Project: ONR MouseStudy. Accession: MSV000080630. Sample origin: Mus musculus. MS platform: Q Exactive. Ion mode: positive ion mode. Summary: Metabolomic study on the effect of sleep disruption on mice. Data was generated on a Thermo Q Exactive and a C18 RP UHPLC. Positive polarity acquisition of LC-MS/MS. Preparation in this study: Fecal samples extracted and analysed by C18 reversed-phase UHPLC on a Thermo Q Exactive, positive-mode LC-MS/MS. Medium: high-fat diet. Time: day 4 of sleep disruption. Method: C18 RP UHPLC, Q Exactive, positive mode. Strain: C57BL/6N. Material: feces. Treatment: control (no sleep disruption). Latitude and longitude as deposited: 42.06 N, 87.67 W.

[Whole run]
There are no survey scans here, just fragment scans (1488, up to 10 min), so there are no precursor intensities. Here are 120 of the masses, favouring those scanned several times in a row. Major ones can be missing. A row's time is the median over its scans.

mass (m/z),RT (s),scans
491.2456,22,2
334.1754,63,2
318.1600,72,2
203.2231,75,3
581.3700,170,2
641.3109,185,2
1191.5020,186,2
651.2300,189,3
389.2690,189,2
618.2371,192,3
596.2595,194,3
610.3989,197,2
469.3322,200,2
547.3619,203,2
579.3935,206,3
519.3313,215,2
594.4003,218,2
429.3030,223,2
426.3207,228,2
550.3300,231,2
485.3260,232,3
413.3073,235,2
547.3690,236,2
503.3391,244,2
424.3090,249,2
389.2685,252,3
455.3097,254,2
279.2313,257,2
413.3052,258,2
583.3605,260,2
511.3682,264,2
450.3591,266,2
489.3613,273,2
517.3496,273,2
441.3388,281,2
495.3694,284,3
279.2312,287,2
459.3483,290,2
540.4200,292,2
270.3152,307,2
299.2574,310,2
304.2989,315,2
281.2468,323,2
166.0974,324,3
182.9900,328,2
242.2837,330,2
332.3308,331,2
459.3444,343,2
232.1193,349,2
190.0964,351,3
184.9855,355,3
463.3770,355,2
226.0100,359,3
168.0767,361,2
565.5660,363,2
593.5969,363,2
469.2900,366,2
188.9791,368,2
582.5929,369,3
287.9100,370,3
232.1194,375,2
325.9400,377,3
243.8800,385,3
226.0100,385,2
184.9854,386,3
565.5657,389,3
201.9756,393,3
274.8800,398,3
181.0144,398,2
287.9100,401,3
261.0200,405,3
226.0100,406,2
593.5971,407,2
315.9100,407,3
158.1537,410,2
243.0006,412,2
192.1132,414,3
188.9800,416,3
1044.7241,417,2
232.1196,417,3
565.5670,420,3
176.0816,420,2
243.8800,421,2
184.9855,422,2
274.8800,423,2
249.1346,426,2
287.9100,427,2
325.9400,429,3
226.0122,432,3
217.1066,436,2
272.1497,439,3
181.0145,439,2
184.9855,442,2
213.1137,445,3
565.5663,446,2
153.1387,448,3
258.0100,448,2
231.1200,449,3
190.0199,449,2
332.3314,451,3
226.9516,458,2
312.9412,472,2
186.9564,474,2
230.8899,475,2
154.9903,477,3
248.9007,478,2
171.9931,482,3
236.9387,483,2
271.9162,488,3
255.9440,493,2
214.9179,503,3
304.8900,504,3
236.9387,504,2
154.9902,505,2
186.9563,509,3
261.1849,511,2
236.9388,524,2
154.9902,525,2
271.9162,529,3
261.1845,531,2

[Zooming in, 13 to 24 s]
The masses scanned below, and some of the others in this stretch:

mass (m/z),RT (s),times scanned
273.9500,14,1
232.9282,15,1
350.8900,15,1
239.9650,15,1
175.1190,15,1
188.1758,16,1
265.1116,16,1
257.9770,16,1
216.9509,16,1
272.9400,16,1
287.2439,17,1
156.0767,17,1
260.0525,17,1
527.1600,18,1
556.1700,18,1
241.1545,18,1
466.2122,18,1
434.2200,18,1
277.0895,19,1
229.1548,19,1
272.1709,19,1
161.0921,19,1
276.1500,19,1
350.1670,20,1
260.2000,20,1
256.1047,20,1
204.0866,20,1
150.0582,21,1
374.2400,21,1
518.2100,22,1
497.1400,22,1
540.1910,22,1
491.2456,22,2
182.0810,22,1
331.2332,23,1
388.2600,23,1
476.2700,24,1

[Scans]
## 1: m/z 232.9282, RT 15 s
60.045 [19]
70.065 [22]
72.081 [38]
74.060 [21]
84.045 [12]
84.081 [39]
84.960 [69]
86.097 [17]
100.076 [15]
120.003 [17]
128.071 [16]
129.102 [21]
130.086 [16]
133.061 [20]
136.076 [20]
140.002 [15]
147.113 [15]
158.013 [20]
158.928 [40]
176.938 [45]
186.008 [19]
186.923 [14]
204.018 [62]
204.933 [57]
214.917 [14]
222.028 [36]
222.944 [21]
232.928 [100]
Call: Losses from the precursor: H2O to 214.917, CO to 204.933, CH2O2 to 186.923, C2H2O3 to 158.928. Formula: undetermined. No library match.

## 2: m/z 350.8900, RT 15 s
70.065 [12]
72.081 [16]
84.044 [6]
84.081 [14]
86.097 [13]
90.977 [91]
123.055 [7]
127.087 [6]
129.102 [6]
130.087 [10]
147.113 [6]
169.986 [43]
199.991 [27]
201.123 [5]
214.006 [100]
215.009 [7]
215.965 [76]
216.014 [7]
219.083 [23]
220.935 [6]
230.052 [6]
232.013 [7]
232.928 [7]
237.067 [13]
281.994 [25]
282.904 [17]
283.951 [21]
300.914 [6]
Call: Likely inorganic or metal-containing ion. A better scan would help confirm this.

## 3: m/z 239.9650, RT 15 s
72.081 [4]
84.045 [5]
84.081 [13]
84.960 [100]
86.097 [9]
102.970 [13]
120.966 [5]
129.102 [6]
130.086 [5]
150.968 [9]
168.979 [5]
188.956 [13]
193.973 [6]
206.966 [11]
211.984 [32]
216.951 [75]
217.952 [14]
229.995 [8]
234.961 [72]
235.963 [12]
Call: Likely inorganic or metal-containing ion.

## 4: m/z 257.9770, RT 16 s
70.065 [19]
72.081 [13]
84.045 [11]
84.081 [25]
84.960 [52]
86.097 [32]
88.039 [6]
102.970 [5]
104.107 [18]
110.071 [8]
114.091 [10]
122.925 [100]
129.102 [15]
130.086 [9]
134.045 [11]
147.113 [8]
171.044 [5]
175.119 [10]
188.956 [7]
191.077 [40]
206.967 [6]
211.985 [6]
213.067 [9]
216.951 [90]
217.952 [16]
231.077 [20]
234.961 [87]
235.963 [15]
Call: Likely inorganic or metal-containing ion. A better scan would help confirm this.

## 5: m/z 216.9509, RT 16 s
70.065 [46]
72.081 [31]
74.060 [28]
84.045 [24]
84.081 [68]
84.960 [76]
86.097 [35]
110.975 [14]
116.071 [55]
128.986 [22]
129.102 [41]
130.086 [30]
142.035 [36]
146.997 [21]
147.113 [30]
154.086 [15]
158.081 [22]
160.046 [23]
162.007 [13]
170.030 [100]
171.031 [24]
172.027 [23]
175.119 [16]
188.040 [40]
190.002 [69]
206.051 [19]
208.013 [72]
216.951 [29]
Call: Formula: undetermined. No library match.

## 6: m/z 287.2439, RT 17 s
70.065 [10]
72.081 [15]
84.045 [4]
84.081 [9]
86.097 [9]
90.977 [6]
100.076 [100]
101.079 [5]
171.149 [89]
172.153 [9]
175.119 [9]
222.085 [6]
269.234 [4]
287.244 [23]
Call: [M+H]+ of C14H30N4O2, probably N1,N12-Diacetylspermine, CC(=O)NCCCNCCCCNCCCNC(C)=O.
Candidates for C14H30N4O2 [M+H]+, with the chance of each: N1,N12-Diacetylspermine, CC(=O)NCCCNCCCCNCCCNC(C)=O, p=0.71 | none of these, p=0.29
Assigned peaks: m/z 70.065 C4H8N+ | m/z 72.081 C4H10N+ | m/z 84.045 C4H6NO+ | m/z 84.081 C5H10N+ | m/z 86.097 C5H12N+ | m/z 100.076 C5H10NO+ from *CCCNC(C)=O | m/z 171.149 C9H19N2O+ from *CCCCNCCCNC(C)=O | m/z 175.119 C6H15N4O2+ loss of C8H16 | m/z 269.234 C14H29N4O+ loss of H2O | m/z 287.244 C14H31N4O2+ precursor

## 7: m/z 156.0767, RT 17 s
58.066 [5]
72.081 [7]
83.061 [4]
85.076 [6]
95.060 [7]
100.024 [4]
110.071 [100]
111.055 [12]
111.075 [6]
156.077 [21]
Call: [M+H]+ of C6H9N3O2, probably histidine, NC(Cc1c[nH]cn1)C(=O)O. Likely class: Carboxylic acids and derivatives.
Candidates for C6H9N3O2 [M+H]+, with the chance of each: histidine, NC(Cc1c[nH]cn1)C(=O)O, p=0.80 | none of these, p=0.20
Assigned peaks: m/z 58.066 C3H8N+ loss of C3H2N2O2 | m/z 72.081 C4H10N+ loss of C2N2O2 | m/z 83.061 C4H7N2+ from *Cc1c[nH]cn1 | m/z 85.076 C4H9N2+ loss of C2HNO2 | m/z 95.060 C5H7N2+ loss of CH3NO2 | m/z 110.071 C5H8N3+ histidine immonium | m/z 111.055 C5H7N2O+ loss of CH3NO | m/z 156.077 C6H10N3O2+ precursor

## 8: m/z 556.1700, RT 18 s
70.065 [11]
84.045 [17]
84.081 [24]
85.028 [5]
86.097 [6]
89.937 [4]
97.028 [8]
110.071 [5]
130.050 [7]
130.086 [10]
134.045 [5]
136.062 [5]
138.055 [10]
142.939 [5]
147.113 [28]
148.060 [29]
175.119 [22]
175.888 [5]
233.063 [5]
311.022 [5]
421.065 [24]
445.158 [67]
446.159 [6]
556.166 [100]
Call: By mass alone: 147.113 C6H15N2O2+, 130.050 C5H8NO3+, 86.097 C5H12N+, 85.028 C4H5O2+, 84.081 C5H10N+, 84.045 C4H6NO+, 70.065 C4H8N+. Possible markers: 84.081 (lysine or pipecolate immonium), 84.045 (glutamate or glutamine fragment), 70.065 (proline immonium). Formula: undetermined. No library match.

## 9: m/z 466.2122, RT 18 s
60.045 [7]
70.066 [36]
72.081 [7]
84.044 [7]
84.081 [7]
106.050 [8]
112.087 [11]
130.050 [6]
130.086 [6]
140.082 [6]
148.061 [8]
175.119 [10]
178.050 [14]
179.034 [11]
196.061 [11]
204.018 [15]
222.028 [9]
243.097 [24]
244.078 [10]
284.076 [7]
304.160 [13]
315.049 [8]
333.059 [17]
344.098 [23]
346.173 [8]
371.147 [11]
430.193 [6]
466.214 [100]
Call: Ion C17H32N5O10+, likely [M+H]+ of C17H31N5O10; structure open. A better scan would help confirm this.
Candidates for C17H31N5O10 [M+H]+, with the chance of each: N=C(N)NCCCC(NCC(=O)C(O)C(O)C(O)CO)C(=O)NC(CCC(=O)O)C(=O)O (in silico), p=0.07 | NC(N)=NCCCC(NCC1(O)OCC(O)C(O)C1O)C(=O)NC(CCC(=O)O)C(=O)O (in silico), p=0.05 | none of these, p=0.88
Assigned peaks: m/z 60.045 C2H6NO+ | m/z 70.066 C4H8N+ | m/z 72.081 C4H10N+ | m/z 84.044 C4H6NO+ | m/z 84.081 C5H10N+ | m/z 106.050 C3H8NO3+ | m/z 112.087 C5H10N3+ | m/z 130.050 C5H8NO3+ | m/z 130.086 C6H12NO2+ | m/z 140.082 C6H10N3O+ | m/z 148.061 C5H10NO4+ | m/z 175.119 C6H15N4O2+ | m/z 178.050 C9H8NO3+ | m/z 179.034 C9H7O4+ | m/z 222.028 C9H6N2O5+• | m/z 243.097 C10H15N2O5+ | m/z 244.078 C5H14N3O8+ | m/z 304.160 C11H22N5O5+ loss of C6H10O5 | m/z 344.098 C14H18NO9+ | m/z 371.147 C16H23N2O8+ | m/z 430.193 C17H28N5O8+ loss of 2 H2O | m/z 466.214 C17H32N5O10+ precursor

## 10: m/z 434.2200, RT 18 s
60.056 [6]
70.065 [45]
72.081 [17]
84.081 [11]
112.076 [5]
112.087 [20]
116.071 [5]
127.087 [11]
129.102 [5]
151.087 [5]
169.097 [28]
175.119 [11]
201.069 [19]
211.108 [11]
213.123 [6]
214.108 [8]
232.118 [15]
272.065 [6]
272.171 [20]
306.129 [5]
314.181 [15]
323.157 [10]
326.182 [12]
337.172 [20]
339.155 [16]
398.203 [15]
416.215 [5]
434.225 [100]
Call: By mass alone: 116.071 C5H10NO2+, 84.081 C5H10N+, 72.081 C4H10N+, 70.065 C4H8N+. Possible markers: 84.081 (lysine or pipecolate immonium), 70.065 (proline immonium). Formula: undetermined. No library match.

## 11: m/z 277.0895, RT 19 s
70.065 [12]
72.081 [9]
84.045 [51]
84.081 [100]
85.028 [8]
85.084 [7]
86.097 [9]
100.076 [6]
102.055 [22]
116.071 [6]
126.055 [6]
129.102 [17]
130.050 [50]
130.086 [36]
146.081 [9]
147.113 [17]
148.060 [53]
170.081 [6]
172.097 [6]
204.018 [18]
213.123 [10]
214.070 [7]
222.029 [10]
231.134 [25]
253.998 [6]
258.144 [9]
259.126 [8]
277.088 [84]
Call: By mass alone: 146.081 C6H12NO3+, 130.050 C5H8NO3+, 116.071 C5H10NO2+, 102.055 C4H8NO2+, 86.097 C5H12N+, 85.028 C4H5O2+, 84.081 C5H10N+, 84.045 C4H6NO+, 72.081 C4H10N+, 70.065 C4H8N+. Possible markers: 84.081 (lysine or pipecolate immonium), 84.045 (glutamate or glutamine fragment). Formula: undetermined. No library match.

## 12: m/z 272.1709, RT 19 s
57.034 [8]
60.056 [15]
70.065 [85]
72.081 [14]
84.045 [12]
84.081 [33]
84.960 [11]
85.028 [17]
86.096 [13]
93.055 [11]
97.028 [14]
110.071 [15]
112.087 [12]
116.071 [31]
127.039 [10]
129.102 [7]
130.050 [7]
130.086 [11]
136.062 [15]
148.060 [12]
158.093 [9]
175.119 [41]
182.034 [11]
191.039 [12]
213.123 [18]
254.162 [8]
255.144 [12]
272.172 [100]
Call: Ion C11H22N5O3+, likely [M+H]+ of C11H21N5O3; structure open.
Candidates for C11H21N5O3 [M+H]+, with the chance of each: NC(N)=NCCCC(N)C(=O)N1CCCC1C(=O)O, p=0.26 | Prolylarginine, N=C(N)NCCCC(NC(=O)C1CCCN1)C(=O)O, p=0.11 | none of these, p=0.63
Assigned peaks: m/z 57.034 C3H5O+ | m/z 70.065 C4H8N+ | m/z 72.081 C4H10N+ | m/z 84.045 C4H6NO+ loss of C7H16N4O2 | m/z 84.081 C5H10N+ loss of C6H12N4O3 | m/z 85.028 C4H5O2+ loss of C7H17N5O | m/z 86.096 C5H12N+ loss of C6H10N4O3 | m/z 93.055 C3H9O3+ loss of C8H13N5 | m/z 97.028 C5H5O2+ loss of C6H17N5O | m/z 110.071 C5H8N3+ loss of C6H14N2O3 | m/z 112.087 C5H10N3+ loss of C6H12N2O3 | m/z 116.071 C5H10NO2+ loss of C6H12N4O | m/z 127.039 C6H7O3+ loss of C5H15N5 | m/z 129.102 C6H13N2O+ loss of C5H9N3O2 | m/z 130.050 C5H8NO3+ loss of C6H14N4 | m/z 130.086 C6H12NO2+ loss of C5H10N4O | m/z 136.062 C5H6N5+ | m/z 158.093 C6H12N3O2+ loss of C5H10N2O | m/z 175.119 C6H15N4O2+ loss of C5H7NO | m/z 213.123 C10H17N2O3+ loss of CH5N3 | m/z 254.162 C11H20N5O2+ loss of H2O | m/z 255.144 C11H19N4O3+ loss of NH3 | m/z 272.172 C11H22N5O3+ precursor

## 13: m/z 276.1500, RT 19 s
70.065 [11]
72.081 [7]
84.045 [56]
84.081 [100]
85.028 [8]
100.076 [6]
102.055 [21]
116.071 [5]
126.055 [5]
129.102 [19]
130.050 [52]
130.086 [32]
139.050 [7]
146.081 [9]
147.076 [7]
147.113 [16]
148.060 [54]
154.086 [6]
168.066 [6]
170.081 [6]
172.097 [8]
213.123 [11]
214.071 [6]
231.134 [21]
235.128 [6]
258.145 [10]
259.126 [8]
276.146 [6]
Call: By mass alone: 147.113 C6H15N2O2+, 84.081 C5H10N+, 72.081 C4H10N+, 70.065 C4H8N+. Possible markers: 84.081 (lysine or pipecolate immonium). Formula: undetermined. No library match.

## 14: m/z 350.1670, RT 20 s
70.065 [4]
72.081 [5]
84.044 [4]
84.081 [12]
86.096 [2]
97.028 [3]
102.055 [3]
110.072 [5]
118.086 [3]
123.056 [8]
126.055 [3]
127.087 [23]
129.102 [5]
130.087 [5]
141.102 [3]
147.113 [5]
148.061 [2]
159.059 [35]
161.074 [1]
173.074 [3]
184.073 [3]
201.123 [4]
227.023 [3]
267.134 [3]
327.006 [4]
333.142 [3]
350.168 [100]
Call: By mass alone: 147.113 C6H15N2O2+, 118.086 C5H12NO2+, 102.055 C4H8NO2+, 84.081 C5H10N+, 84.044 C4H6NO+, 72.081 C4H10N+, 70.065 C4H8N+. Possible markers: 84.081 (lysine or pipecolate immonium). Formula: undetermined. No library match.

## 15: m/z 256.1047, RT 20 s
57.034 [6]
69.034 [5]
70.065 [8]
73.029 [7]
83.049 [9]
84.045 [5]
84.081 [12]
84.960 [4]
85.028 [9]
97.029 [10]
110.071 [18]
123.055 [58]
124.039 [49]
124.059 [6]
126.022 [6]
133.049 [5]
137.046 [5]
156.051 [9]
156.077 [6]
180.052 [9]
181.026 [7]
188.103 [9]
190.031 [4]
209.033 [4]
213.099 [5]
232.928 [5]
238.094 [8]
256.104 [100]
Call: Ion formula probably C9H14N5O4+.
Assigned peaks: m/z 57.034 C3H5O+ loss of C6H9N5O3 | m/z 69.034 C4H5O+ loss of C5H9N5O3 | m/z 70.065 C4H8N+ loss of C5H6N4O4 | m/z 73.029 C3H5O2+ loss of C6H9N5O2 | m/z 83.049 C5H7O+ loss of C4H7N5O3 | m/z 84.045 C4H6NO+ loss of C5H8N4O3 | m/z 84.081 C5H10N+ loss of C4H4N4O4 | m/z 85.028 C4H5O2+ loss of C5H9N5O2 | m/z 97.029 C5H5O2+ loss of C4H9N5O2 | m/z 110.071 C5H8N3+ loss of C4H6N2O4 | m/z 123.055 C6H7N2O+ loss of C3H7N3O3 | m/z 124.039 C6H6NO2+ loss of C3H8N4O2 | m/z 133.049 C5H9O4+ loss of C4H5N5 | m/z 137.046 C5H5N4O+ loss of C4H9NO3 | m/z 156.077 C6H10N3O2+ loss of C3H4N2O2 | m/z 180.052 C6H6N5O2+ loss of C3H8O2 | m/z 188.103 C7H14N3O3+ loss of C2N2O | m/z 213.099 C8H13N4O3+ loss of HNCO | m/z 238.094 C9H12N5O3+ loss of H2O | m/z 256.104 C9H14N5O4+ precursor

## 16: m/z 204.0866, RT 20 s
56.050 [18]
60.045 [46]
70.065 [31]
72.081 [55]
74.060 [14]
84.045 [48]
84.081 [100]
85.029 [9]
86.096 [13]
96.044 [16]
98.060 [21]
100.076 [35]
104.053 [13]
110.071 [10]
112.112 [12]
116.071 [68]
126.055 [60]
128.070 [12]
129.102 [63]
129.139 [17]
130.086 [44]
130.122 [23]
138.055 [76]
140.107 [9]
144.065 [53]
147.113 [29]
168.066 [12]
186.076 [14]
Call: [M+H-H2O]+ of C8H15NO6; a weak lead is N-acetylglucosamine, CC(=O)NC1C(O)OC(CO)C(O)C1O or something close to it.
Candidates, with the chance of each: N-acetylglucosamine, CC(=O)NC1C(O)OC(CO)C(O)C1O as [M+H-H2O]+, p=0.36 | CC1=NC2C(O1)OC(CO)C(O)C2O as [M+H]+, p=0.07 | N-Acetyl-D-Mannosamine, CC(=O)NC(C=O)C(O)C(O)C(O)CO as [M+H-H2O]+, p=0.05 | none of these, p=0.52
Assigned peaks: m/z 56.050 C3H6N+ loss of C5H8O5 | m/z 60.045 C2H6NO+ loss of C6H8O4 | m/z 70.065 C4H8N+ loss of C4H6O5 | m/z 72.081 C4H10N+ loss of C4H4O5 | m/z 74.060 C3H8NO+ loss of C5H6O4 | m/z 84.045 C4H6NO+ loss of C4H8O4 | m/z 84.081 C5H10N+ loss of C3H4O5 | m/z 85.029 C4H5O2+ loss of C4H9NO3 | m/z 86.096 C5H12N+ loss of C3H2O5 | m/z 96.044 C5H6NO+ loss of C3H8O4 | m/z 98.060 C5H8NO+ loss of C3H6O4 | m/z 100.076 C5H10NO+ loss of C3H4O4 | m/z 116.071 C5H10NO2+ loss of C3H4O3 | m/z 126.055 C6H8NO2+ loss of C2H6O3 | m/z 128.070 C6H10NO2+ loss of C2H4O3 | m/z 130.086 C6H12NO2+ loss of C2H2O3 | m/z 138.055 C7H8NO2+ | m/z 144.065 C6H10NO3+ loss of C2H4O2 | m/z 168.066 C8H10NO3+ loss of 2 H2O | m/z 186.076 C8H12NO4+ loss of H2O

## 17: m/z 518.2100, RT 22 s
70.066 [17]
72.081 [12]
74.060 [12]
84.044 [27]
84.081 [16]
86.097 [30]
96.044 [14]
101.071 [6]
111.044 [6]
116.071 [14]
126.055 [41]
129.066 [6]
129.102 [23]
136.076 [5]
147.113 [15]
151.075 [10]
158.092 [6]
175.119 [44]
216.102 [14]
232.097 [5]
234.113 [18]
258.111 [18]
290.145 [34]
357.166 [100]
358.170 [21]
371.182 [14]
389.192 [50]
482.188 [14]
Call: Losses from the precursor: 2 H2O to 482.188. By mass alone: 158.092 C6H12N3O2+, 129.066 C5H9N2O2+, 116.071 C5H10NO2+, 101.071 C4H9N2O+, 86.097 C5H12N+, 84.081 C5H10N+, 84.044 C4H6NO+, 74.060 C3H8NO+, 72.081 C4H10N+, 70.066 C4H8N+. Possible markers: 84.081 (lysine or pipecolate immonium), 84.044 (glutamate or glutamine fragment), 70.066 (proline immonium). Formula: undetermined. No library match.

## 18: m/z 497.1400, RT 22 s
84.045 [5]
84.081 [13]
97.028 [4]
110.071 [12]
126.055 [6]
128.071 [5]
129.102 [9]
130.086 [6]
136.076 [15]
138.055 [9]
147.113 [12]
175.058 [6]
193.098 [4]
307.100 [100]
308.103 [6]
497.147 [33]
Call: By mass alone: 84.081 C5H10N+, 84.045 C4H6NO+. Formula: undetermined. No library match.

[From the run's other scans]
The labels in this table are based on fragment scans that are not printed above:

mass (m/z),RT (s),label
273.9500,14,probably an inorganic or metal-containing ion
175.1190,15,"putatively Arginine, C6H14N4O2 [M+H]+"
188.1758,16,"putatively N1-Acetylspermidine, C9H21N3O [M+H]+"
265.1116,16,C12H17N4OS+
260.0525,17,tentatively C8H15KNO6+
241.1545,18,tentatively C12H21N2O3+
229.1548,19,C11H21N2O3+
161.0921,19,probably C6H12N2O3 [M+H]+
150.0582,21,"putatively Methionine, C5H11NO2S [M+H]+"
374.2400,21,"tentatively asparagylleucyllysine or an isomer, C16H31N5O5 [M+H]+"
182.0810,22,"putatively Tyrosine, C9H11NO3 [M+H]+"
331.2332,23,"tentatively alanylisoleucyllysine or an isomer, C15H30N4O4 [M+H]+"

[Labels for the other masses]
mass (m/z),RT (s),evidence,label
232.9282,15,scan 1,unknown
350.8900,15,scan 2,probably an inorganic or metal-containing ion
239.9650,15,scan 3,probably an inorganic or metal-containing ion
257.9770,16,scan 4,probably an inorganic or metal-containing ion
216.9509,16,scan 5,unknown
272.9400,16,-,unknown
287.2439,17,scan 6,"likely N1,N12-Diacetylspermine, C14H30N4O2 [M+H]+"
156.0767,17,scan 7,"likely histidine, C6H9N3O2 [M+H]+"
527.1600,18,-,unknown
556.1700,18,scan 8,unknown
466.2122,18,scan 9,probably C17H31N5O10 [M+H]+
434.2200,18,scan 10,unknown
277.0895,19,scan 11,unknown
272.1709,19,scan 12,probably C11H21N5O3 [M+H]+
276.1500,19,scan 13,unknown
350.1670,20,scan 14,unknown
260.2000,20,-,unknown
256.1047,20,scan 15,tentatively C9H14N5O4+
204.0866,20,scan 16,"tentatively N-acetylglucosamine or an isomer, C8H15NO6 [M+H-H2O]+"
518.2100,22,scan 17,unknown
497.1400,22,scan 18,unknown
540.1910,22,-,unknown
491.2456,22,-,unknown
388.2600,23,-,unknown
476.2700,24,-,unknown